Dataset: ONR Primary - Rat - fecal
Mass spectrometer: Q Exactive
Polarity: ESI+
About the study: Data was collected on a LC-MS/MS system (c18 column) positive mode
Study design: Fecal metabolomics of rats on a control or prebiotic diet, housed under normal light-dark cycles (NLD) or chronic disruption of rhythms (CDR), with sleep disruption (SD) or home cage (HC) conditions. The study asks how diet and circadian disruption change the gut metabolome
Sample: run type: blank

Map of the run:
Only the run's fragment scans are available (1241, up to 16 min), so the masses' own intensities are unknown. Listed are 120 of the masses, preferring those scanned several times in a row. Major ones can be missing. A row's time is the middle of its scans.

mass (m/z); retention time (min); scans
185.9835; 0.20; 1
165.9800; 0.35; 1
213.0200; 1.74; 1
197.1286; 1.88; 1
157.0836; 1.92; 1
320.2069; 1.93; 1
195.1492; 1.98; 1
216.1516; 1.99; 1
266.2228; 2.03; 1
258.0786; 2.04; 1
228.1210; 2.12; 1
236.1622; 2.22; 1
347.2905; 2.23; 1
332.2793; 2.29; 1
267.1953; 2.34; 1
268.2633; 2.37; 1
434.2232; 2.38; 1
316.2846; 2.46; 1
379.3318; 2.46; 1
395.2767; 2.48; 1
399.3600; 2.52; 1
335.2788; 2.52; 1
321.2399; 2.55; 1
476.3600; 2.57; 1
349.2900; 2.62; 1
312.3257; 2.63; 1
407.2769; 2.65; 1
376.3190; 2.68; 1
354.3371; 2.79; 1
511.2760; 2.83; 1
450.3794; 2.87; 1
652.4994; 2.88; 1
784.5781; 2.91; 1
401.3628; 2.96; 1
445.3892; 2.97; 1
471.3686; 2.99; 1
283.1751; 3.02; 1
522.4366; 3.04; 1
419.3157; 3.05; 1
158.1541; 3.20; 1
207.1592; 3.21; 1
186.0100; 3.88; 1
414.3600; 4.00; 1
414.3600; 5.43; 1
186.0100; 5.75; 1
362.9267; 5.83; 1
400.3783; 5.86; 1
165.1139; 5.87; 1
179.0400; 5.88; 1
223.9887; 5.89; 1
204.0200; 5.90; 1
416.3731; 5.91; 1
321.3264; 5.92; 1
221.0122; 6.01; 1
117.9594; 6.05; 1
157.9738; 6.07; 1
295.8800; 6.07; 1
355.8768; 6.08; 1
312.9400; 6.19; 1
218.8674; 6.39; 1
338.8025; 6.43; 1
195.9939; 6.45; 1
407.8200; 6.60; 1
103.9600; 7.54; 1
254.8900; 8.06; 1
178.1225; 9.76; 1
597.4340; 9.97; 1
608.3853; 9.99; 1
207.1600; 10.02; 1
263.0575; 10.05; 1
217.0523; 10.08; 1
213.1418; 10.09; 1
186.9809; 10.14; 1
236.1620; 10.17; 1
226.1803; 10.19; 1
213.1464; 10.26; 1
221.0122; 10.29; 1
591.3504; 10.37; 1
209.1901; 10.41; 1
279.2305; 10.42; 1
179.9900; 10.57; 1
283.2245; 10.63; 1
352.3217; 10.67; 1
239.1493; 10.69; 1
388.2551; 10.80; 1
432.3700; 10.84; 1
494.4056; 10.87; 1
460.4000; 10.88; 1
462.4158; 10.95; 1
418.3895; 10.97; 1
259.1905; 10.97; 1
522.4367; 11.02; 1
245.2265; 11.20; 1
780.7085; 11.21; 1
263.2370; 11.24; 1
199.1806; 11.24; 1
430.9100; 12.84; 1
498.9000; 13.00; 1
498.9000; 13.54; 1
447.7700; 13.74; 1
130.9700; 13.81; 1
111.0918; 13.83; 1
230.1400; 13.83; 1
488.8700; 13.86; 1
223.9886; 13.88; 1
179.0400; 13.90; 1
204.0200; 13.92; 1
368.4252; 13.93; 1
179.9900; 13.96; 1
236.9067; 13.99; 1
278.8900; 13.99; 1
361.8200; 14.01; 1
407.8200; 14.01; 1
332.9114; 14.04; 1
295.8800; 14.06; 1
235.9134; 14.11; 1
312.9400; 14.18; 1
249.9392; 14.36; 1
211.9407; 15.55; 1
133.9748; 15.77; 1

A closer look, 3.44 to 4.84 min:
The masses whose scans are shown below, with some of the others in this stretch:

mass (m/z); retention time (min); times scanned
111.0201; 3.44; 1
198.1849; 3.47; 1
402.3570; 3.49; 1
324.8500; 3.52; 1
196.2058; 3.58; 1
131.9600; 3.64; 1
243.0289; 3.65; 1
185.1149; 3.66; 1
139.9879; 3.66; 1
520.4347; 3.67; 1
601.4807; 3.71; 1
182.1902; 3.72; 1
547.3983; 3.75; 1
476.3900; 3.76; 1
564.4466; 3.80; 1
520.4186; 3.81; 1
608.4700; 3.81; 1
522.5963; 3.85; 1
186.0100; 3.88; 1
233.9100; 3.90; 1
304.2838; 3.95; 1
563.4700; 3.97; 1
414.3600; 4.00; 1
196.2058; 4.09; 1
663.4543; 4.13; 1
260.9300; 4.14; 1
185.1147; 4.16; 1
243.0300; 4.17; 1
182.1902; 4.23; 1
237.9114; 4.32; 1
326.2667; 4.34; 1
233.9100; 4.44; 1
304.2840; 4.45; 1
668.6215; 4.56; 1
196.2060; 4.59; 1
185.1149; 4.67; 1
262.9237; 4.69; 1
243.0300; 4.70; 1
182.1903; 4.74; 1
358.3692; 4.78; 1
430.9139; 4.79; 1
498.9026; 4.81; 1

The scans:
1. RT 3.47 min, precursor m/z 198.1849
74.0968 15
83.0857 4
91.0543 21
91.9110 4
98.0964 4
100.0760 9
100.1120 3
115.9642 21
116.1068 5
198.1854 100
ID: Tentative composition C12H24NO+. Confidence 0.90.
Peaks:
  74.0968 = C4H12N+
  83.0857 = C6H11+
  91.0543 = C7H7+
  98.0964 = C6H12N+
  100.0760 = C5H10NO+ loss of C7H14
  100.1120 = C6H14N+ loss of C6H10O
  116.1068 = C6H14NO+ loss of C6H10
  198.1854 = C12H24NO+ precursor

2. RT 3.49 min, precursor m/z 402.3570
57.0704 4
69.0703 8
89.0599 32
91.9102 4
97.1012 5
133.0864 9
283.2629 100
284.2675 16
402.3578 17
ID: Tentative composition C23H48NO4+. Confidence 0.76.
Peaks:
  57.0704 = C4H9+
  69.0703 = C5H9+
  97.1012 = C7H13+
  283.2629 = C18H35O2+
  402.3578 = C23H48NO4+ precursor

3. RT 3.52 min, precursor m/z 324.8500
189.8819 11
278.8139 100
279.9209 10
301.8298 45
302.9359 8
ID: Reads as inorganic or metal-containing ion. Confidence 0.80.

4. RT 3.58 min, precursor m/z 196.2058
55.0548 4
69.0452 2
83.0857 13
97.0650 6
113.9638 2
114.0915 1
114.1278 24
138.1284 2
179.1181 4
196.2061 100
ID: Likely N,N-Dicyclohexylmethylamine, CN(C1CCCCC1)C1CCCCC1 or a close isomer (C13H25N, [M+H]+). Confidence 0.76. Likely class: Organonitrogen compounds.
Peaks:
  55.0548 = C4H7+
  83.0857 = C6H11+
  114.1278 = C7H16N+ loss of C6H10
  138.1284 = C9H16N+ loss of C4H10
  196.2061 = C13H26N+ precursor
Possible structures for C13H25N [M+H]+ (probability):
  N,N-Dicyclohexylmethylamine, CN(C1CCCCC1)C1CCCCC1: 0.29
  N-hept-6-enylcyclohexanamine, C=CCCCCCNC1CCCCC1: 0.07
  something else: 0.64

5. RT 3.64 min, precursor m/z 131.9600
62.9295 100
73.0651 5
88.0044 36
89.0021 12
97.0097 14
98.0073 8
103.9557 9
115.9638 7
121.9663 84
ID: Reads as inorganic or metal-containing ion. Confidence 0.80.

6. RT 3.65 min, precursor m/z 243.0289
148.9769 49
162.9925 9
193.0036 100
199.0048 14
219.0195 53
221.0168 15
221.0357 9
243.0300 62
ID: Reads as metal adduct ion. Confidence 0.58.

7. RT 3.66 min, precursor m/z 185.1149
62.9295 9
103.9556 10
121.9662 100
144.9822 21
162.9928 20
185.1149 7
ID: Reads as inorganic or metal-containing ion. Confidence 0.80.

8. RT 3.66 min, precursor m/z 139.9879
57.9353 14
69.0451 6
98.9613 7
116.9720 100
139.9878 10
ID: Reads as inorganic or metal-containing ion. Confidence 0.80.

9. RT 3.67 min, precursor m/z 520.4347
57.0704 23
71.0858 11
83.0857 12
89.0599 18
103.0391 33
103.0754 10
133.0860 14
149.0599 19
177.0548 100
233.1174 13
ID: Ion C32H58NO4+, likely [M+NH4]+ of C32H54O4; structure open. A better scan would help confirm this. Confidence 0.75.
Peaks:
  57.0704 = C4H9+
  71.0858 = C5H11+
  83.0857 = C6H11+
  103.0391 = C4H7O3+
  103.0754 = C5H11O2+
  149.0599 = C9H9O2+
  177.0548 = C10H9O3+
  233.1174 = C14H17O3+

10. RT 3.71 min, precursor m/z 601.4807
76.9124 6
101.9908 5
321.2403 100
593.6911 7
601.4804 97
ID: Tentative composition C36H66NaO5+. Confidence 0.77.
Peaks:
  321.2403 = C18H34NaO3+
  601.4804 = C36H66NaO5+ precursor

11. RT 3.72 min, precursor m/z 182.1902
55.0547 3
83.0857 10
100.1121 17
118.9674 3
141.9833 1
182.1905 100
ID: The ion is C12H24N+. Confidence 1.00. Likely class: Organonitrogen compounds.
Peaks:
  55.0547 = C4H7+
  83.0857 = C6H11+ loss of C6H13N
  100.1121 = C6H14N+ loss of C6H10
  182.1905 = C12H24N+ precursor

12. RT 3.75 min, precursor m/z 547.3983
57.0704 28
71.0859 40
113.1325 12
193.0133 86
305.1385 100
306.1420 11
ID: Ion C33H55O6+, likely [M+H]+ of C33H54O6; structure open. Confidence 1.00. Likely class: Benzene and substituted derivatives.
Peaks:
  57.0704 = C4H9+
  71.0859 = C5H11+
  113.1325 = C8H17+
  193.0133 = C9H5O5+
  305.1385 = C17H21O5+

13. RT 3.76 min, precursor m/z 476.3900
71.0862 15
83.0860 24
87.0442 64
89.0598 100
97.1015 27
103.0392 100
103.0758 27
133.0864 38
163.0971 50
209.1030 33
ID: By mass alone: 133.0864 C6H13O3+, 103.0758 C5H11O2+, 103.0392 C4H7O3+, 97.1015 C7H13+, 89.0598 C4H9O2+, 87.0442 C4H7O2+, 83.0860 C6H11+, 71.0862 C5H11+. Often a marker: 133.0864 (polyethylene glycol unit), 89.0598 (polyethylene glycol unit); isomers are possible. No confident formula. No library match.

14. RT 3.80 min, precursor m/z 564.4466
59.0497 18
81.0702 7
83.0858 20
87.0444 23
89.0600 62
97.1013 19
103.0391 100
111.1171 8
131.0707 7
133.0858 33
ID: Ranked ion formulas (unconfirmed): C30H62NO8+ 0.83. The first would be C30H58O8 as [M+NH4]+. Assuming C30H62NO8+: peaks explained: 131.0707 C6H11O3+, 111.1171 C8H15+, 103.0391 C4H7O3+, 97.1013 C7H13+, 87.0444 C4H7O2+, 83.0858 C6H11+, 81.0702 C6H9+, 59.0497 C3H7O+. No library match.

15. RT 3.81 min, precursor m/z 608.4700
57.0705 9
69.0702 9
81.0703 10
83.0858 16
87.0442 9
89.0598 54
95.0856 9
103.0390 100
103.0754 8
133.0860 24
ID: Tentative composition C32H66NO9+. Confidence 0.71.
Peaks:
  57.0705 = C4H9+
  69.0702 = C5H9+
  81.0703 = C6H9+
  83.0858 = C6H11+
  87.0442 = C4H7O2+
  95.0856 = C7H11+
  103.0390 = C4H7O3+
  103.0754 = C5H11O2+
Possible structures for C32H62O9 [M+NH4]+ (probability):
  CCCCCCCCC=CCCCCCCCCOCCOCCOCCOCCOCCOCCOCC(=O)O (in silico): 0.21
  something else: 0.79

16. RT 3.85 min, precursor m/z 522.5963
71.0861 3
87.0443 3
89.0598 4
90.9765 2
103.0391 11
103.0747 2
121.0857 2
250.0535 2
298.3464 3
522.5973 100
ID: Tentative composition C36H76N+.

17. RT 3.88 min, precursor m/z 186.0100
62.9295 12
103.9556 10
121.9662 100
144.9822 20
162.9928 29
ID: Reads as inorganic or metal-containing ion. Confidence 0.80.

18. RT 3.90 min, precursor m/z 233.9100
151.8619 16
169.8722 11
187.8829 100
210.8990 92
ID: Reads as inorganic or metal-containing ion. Confidence 0.80.

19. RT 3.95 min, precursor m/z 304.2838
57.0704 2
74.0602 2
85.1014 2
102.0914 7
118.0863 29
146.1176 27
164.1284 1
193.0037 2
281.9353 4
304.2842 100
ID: Ion C17H38NO3+, likely [M+H]+ of C17H37NO3; structure open. Confidence 0.92.
Peaks:
  57.0704 = C4H9+
  74.0602 = C3H8NO+
  85.1014 = C6H13+
  102.0914 = C5H12NO+
  118.0863 = C5H12NO2+
  146.1176 = C7H16NO2+
  164.1284 = C7H18NO3+
  304.2842 = C17H38NO3+ precursor
Possible structures for C17H37NO3 [M+H]+ (probability):
  2-[3-decoxypropyl(2-hydroxyethyl)amino]ethanol, CCCCCCCCCCOCCCN(CCO)CCO: 0.19
  2-[2-hydroxyethyl-[3-(8-methylnonoxy)propyl]amino]ethanol, CC(C)CCCCCCCOCCCN(CCO)CCO: 0.09
  something else: 0.72

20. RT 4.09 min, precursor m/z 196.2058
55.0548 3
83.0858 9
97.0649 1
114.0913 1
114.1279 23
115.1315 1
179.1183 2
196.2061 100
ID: Likely N,N-Dicyclohexylmethylamine, CN(C1CCCCC1)C1CCCCC1 or a close isomer (C13H25N, [M+H]+). Confidence 0.78. Likely class: Organonitrogen compounds.
Peaks:
  55.0548 = C4H7+
  83.0858 = C6H11+
  114.1279 = C7H16N+ loss of C6H10
  196.2061 = C13H26N+ precursor
Possible structures for C13H25N [M+H]+ (probability):
  N,N-Dicyclohexylmethylamine, CN(C1CCCCC1)C1CCCCC1: 0.30
  N-hept-6-enylcyclohexanamine, C=CCCCCCNC1CCCCC1: 0.07
  something else: 0.63

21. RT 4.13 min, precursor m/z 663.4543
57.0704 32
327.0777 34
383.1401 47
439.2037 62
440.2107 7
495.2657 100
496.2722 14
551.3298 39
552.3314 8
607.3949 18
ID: Likely Tris(2,4-di-tert-butylphenyl)phosphate, CC(C)(C)c1ccc(OP(=O)(Oc2ccc(C(C)(C)C)cc2C(C)(C)C)Oc2ccc(C(C)(C)C)cc2C(C)(C)C)c(C(C)(C)C)c1 or a close isomer (C42H63O4P, [M+H]+). Confidence 0.73. Likely class: Organic phosphoric acids and derivatives.
Peaks:
  57.0704 = C4H9+
  327.0777 = C18H16O4P+
  383.1401 = C22H24O4P+
  439.2037 = C26H32O4P+
  495.2657 = C30H40O4P+
  496.2722 = C30H41O4P+•
  551.3298 = C34H48O4P+
Possible structures for C42H63O4P [M+H]+ (probability):
  Tris(2,4-di-tert-butylphenyl)phosphate, CC(C)(C)c1ccc(OP(=O)(Oc2ccc(C(C)(C)C)cc2C(C)(C)C)Oc2ccc(C(C)(C)C)cc2C(C)(C)C)c(C(C)(C)C)c1: 0.41
  something else: 0.59

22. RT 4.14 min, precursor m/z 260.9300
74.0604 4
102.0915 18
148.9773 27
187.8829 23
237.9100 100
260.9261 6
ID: Reads as inorganic or metal-containing ion. Confidence 0.80.

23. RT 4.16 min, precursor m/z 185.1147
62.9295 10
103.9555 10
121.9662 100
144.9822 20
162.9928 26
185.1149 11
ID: Reads as inorganic or metal-containing ion. Confidence 0.80.

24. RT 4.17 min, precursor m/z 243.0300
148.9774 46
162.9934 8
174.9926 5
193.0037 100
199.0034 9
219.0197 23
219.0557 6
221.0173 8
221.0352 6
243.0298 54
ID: Reads as metal adduct ion. Confidence 0.58.

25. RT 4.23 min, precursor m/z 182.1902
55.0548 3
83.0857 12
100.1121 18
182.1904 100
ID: The ion is C12H24N+. Confidence 1.00. Likely class: Organonitrogen compounds.
Peaks:
  55.0548 = C4H7+
  83.0857 = C6H11+ loss of C6H13N
  100.1121 = C6H14N+ loss of C6H10
  182.1904 = C12H24N+ precursor

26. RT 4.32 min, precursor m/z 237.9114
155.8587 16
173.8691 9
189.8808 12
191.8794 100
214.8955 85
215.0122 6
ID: Reads as inorganic or metal-containing ion. Confidence 0.80.

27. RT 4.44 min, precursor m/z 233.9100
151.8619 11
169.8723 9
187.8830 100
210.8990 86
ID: Reads as inorganic or metal-containing ion. Confidence 0.80.

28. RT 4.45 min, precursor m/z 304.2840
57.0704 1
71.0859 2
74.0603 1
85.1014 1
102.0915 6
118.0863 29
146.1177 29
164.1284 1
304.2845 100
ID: The ion is C17H38NO3+. Confidence 0.97.
Peaks:
  57.0704 = C4H9+
  71.0859 = C5H11+
  74.0603 = C3H8NO+
  85.1014 = C6H13+
  102.0915 = C5H12NO+
  118.0863 = C5H12NO2+
  146.1177 = C7H16NO2+
  164.1284 = C7H18NO3+
  304.2845 = C17H38NO3+ precursor

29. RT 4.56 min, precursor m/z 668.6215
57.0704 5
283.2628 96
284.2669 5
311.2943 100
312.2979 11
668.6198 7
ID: Tentative composition C41H82NO5+.
Peaks:
  57.0704 = C4H9+
  283.2628 = C18H35O2+
  311.2943 = C20H39O2+
  668.6198 = C41H82NO5+ precursor

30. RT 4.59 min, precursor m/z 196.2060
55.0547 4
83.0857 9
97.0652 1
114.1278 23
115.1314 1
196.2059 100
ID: Likely N,N-Dicyclohexylmethylamine, CN(C1CCCCC1)C1CCCCC1 or a close isomer (C13H25N, [M+H]+). Confidence 0.79. Likely class: Organonitrogen compounds.
Peaks:
  55.0547 = C4H7+
  83.0857 = C6H11+
  114.1278 = C7H16N+ loss of C6H10
  196.2059 = C13H26N+ precursor
Possible structures for C13H25N [M+H]+ (probability):
  N,N-Dicyclohexylmethylamine, CN(C1CCCCC1)C1CCCCC1: 0.30
  N-hept-6-enylcyclohexanamine, C=CCCCCCNC1CCCCC1: 0.07
  something else: 0.63

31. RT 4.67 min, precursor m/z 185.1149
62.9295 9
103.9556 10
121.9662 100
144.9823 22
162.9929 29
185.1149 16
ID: Reads as inorganic or metal-containing ion. Confidence 0.80.

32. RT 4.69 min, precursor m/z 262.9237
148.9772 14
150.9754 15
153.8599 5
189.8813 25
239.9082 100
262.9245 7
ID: Reads as inorganic or metal-containing ion. Confidence 0.80.

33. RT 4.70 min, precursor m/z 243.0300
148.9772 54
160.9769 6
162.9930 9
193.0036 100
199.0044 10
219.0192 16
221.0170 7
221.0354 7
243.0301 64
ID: Reads as metal adduct ion. Confidence 0.58.

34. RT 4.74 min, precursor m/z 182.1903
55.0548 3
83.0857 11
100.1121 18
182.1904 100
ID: The ion is C12H24N+. Confidence 1.00. Likely class: Organonitrogen compounds.
Peaks:
  55.0548 = C4H7+
  83.0857 = C6H11+ loss of C6H13N
  100.1121 = C6H14N+ loss of C6H10
  182.1904 = C12H24N+ precursor

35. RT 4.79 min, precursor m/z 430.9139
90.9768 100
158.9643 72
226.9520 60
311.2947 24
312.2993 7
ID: Reads as salt cluster ion. Confidence 0.84.

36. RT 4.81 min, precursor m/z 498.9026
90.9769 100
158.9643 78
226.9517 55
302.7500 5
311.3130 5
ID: Reads as salt cluster ion. Confidence 0.96.

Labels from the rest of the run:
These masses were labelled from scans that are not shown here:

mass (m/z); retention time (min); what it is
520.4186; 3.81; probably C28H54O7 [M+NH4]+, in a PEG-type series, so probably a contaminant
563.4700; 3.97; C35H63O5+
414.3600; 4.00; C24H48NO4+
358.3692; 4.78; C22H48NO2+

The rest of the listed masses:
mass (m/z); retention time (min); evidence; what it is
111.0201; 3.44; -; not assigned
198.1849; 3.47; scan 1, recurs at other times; tentatively C12H24NO+ (perhaps background, or a peak's tail)
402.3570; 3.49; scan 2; tentatively C23H48NO4+
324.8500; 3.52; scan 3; probably an inorganic or metal-containing ion
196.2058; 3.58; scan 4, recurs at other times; likely N,N-Dicyclohexylmethylamine or an isomer, C13H25N [M+H]+, usually a lab contaminant (perhaps background, or a peak's tail)
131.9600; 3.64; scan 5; probably an inorganic or metal-containing ion
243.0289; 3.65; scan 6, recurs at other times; probably a metal adduct ion (perhaps background, or a peak's tail)
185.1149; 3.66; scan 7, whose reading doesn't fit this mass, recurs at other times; not assigned (perhaps background, or a peak's tail)
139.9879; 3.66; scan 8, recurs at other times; probably an inorganic or metal-containing ion (perhaps background, or a peak's tail)
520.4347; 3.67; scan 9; probably C32H54O4 [M+NH4]+
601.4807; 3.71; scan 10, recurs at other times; tentatively C36H66NaO5+ (perhaps background, or a peak's tail)
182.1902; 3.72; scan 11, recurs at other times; C12H24N+ (perhaps background, or a peak's tail)
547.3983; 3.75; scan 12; probably C33H54O6 [M+H]+
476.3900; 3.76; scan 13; not assigned
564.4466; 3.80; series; likely a PEG-type polymer or detergent, one of a series 44.026 Da apart in neutral mass
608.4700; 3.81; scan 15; tentatively C32H66NO9+
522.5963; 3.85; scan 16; tentatively C36H76N+
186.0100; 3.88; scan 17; probably an inorganic or metal-containing ion
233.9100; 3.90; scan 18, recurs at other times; probably an inorganic or metal-containing ion (perhaps background, or a peak's tail)
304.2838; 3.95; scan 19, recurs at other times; probably C17H37NO3 [M+H]+ (perhaps background, or a peak's tail)
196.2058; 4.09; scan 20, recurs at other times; likely N,N-Dicyclohexylmethylamine or an isomer, C13H25N [M+H]+, usually a lab contaminant (perhaps background, or a peak's tail)
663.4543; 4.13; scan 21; likely Tris(2,4-di-tert-butylphenyl)phosphate or an isomer, C42H63O4P [M+H]+, usually a lab contaminant
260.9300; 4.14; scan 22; probably an inorganic or metal-containing ion
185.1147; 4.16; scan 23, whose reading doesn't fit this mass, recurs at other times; not assigned (perhaps background, or a peak's tail)
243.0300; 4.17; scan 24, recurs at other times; probably a metal adduct ion (perhaps background, or a peak's tail)
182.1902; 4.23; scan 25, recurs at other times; C12H24N+ (perhaps background, or a peak's tail)
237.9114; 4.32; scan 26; probably an inorganic or metal-containing ion
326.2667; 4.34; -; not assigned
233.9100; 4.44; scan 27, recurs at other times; probably an inorganic or metal-containing ion (perhaps background, or a peak's tail)
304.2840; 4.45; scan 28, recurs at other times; C17H38NO3+ (perhaps background, or a peak's tail)
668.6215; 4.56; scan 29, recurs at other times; tentatively C41H82NO5+ (perhaps background, or a peak's tail)
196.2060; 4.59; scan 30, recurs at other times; likely N,N-Dicyclohexylmethylamine or an isomer, C13H25N [M+H]+, usually a lab contaminant (perhaps background, or a peak's tail)
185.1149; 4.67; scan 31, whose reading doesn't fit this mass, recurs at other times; not assigned (perhaps background, or a peak's tail)
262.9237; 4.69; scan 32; probably an inorganic or metal-containing ion
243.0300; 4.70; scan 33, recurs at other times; probably a metal adduct ion (perhaps background, or a peak's tail)
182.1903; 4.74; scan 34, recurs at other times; C12H24N+ (perhaps background, or a peak's tail)
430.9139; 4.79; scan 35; probably a salt cluster ion
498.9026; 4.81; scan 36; probably a salt cluster ion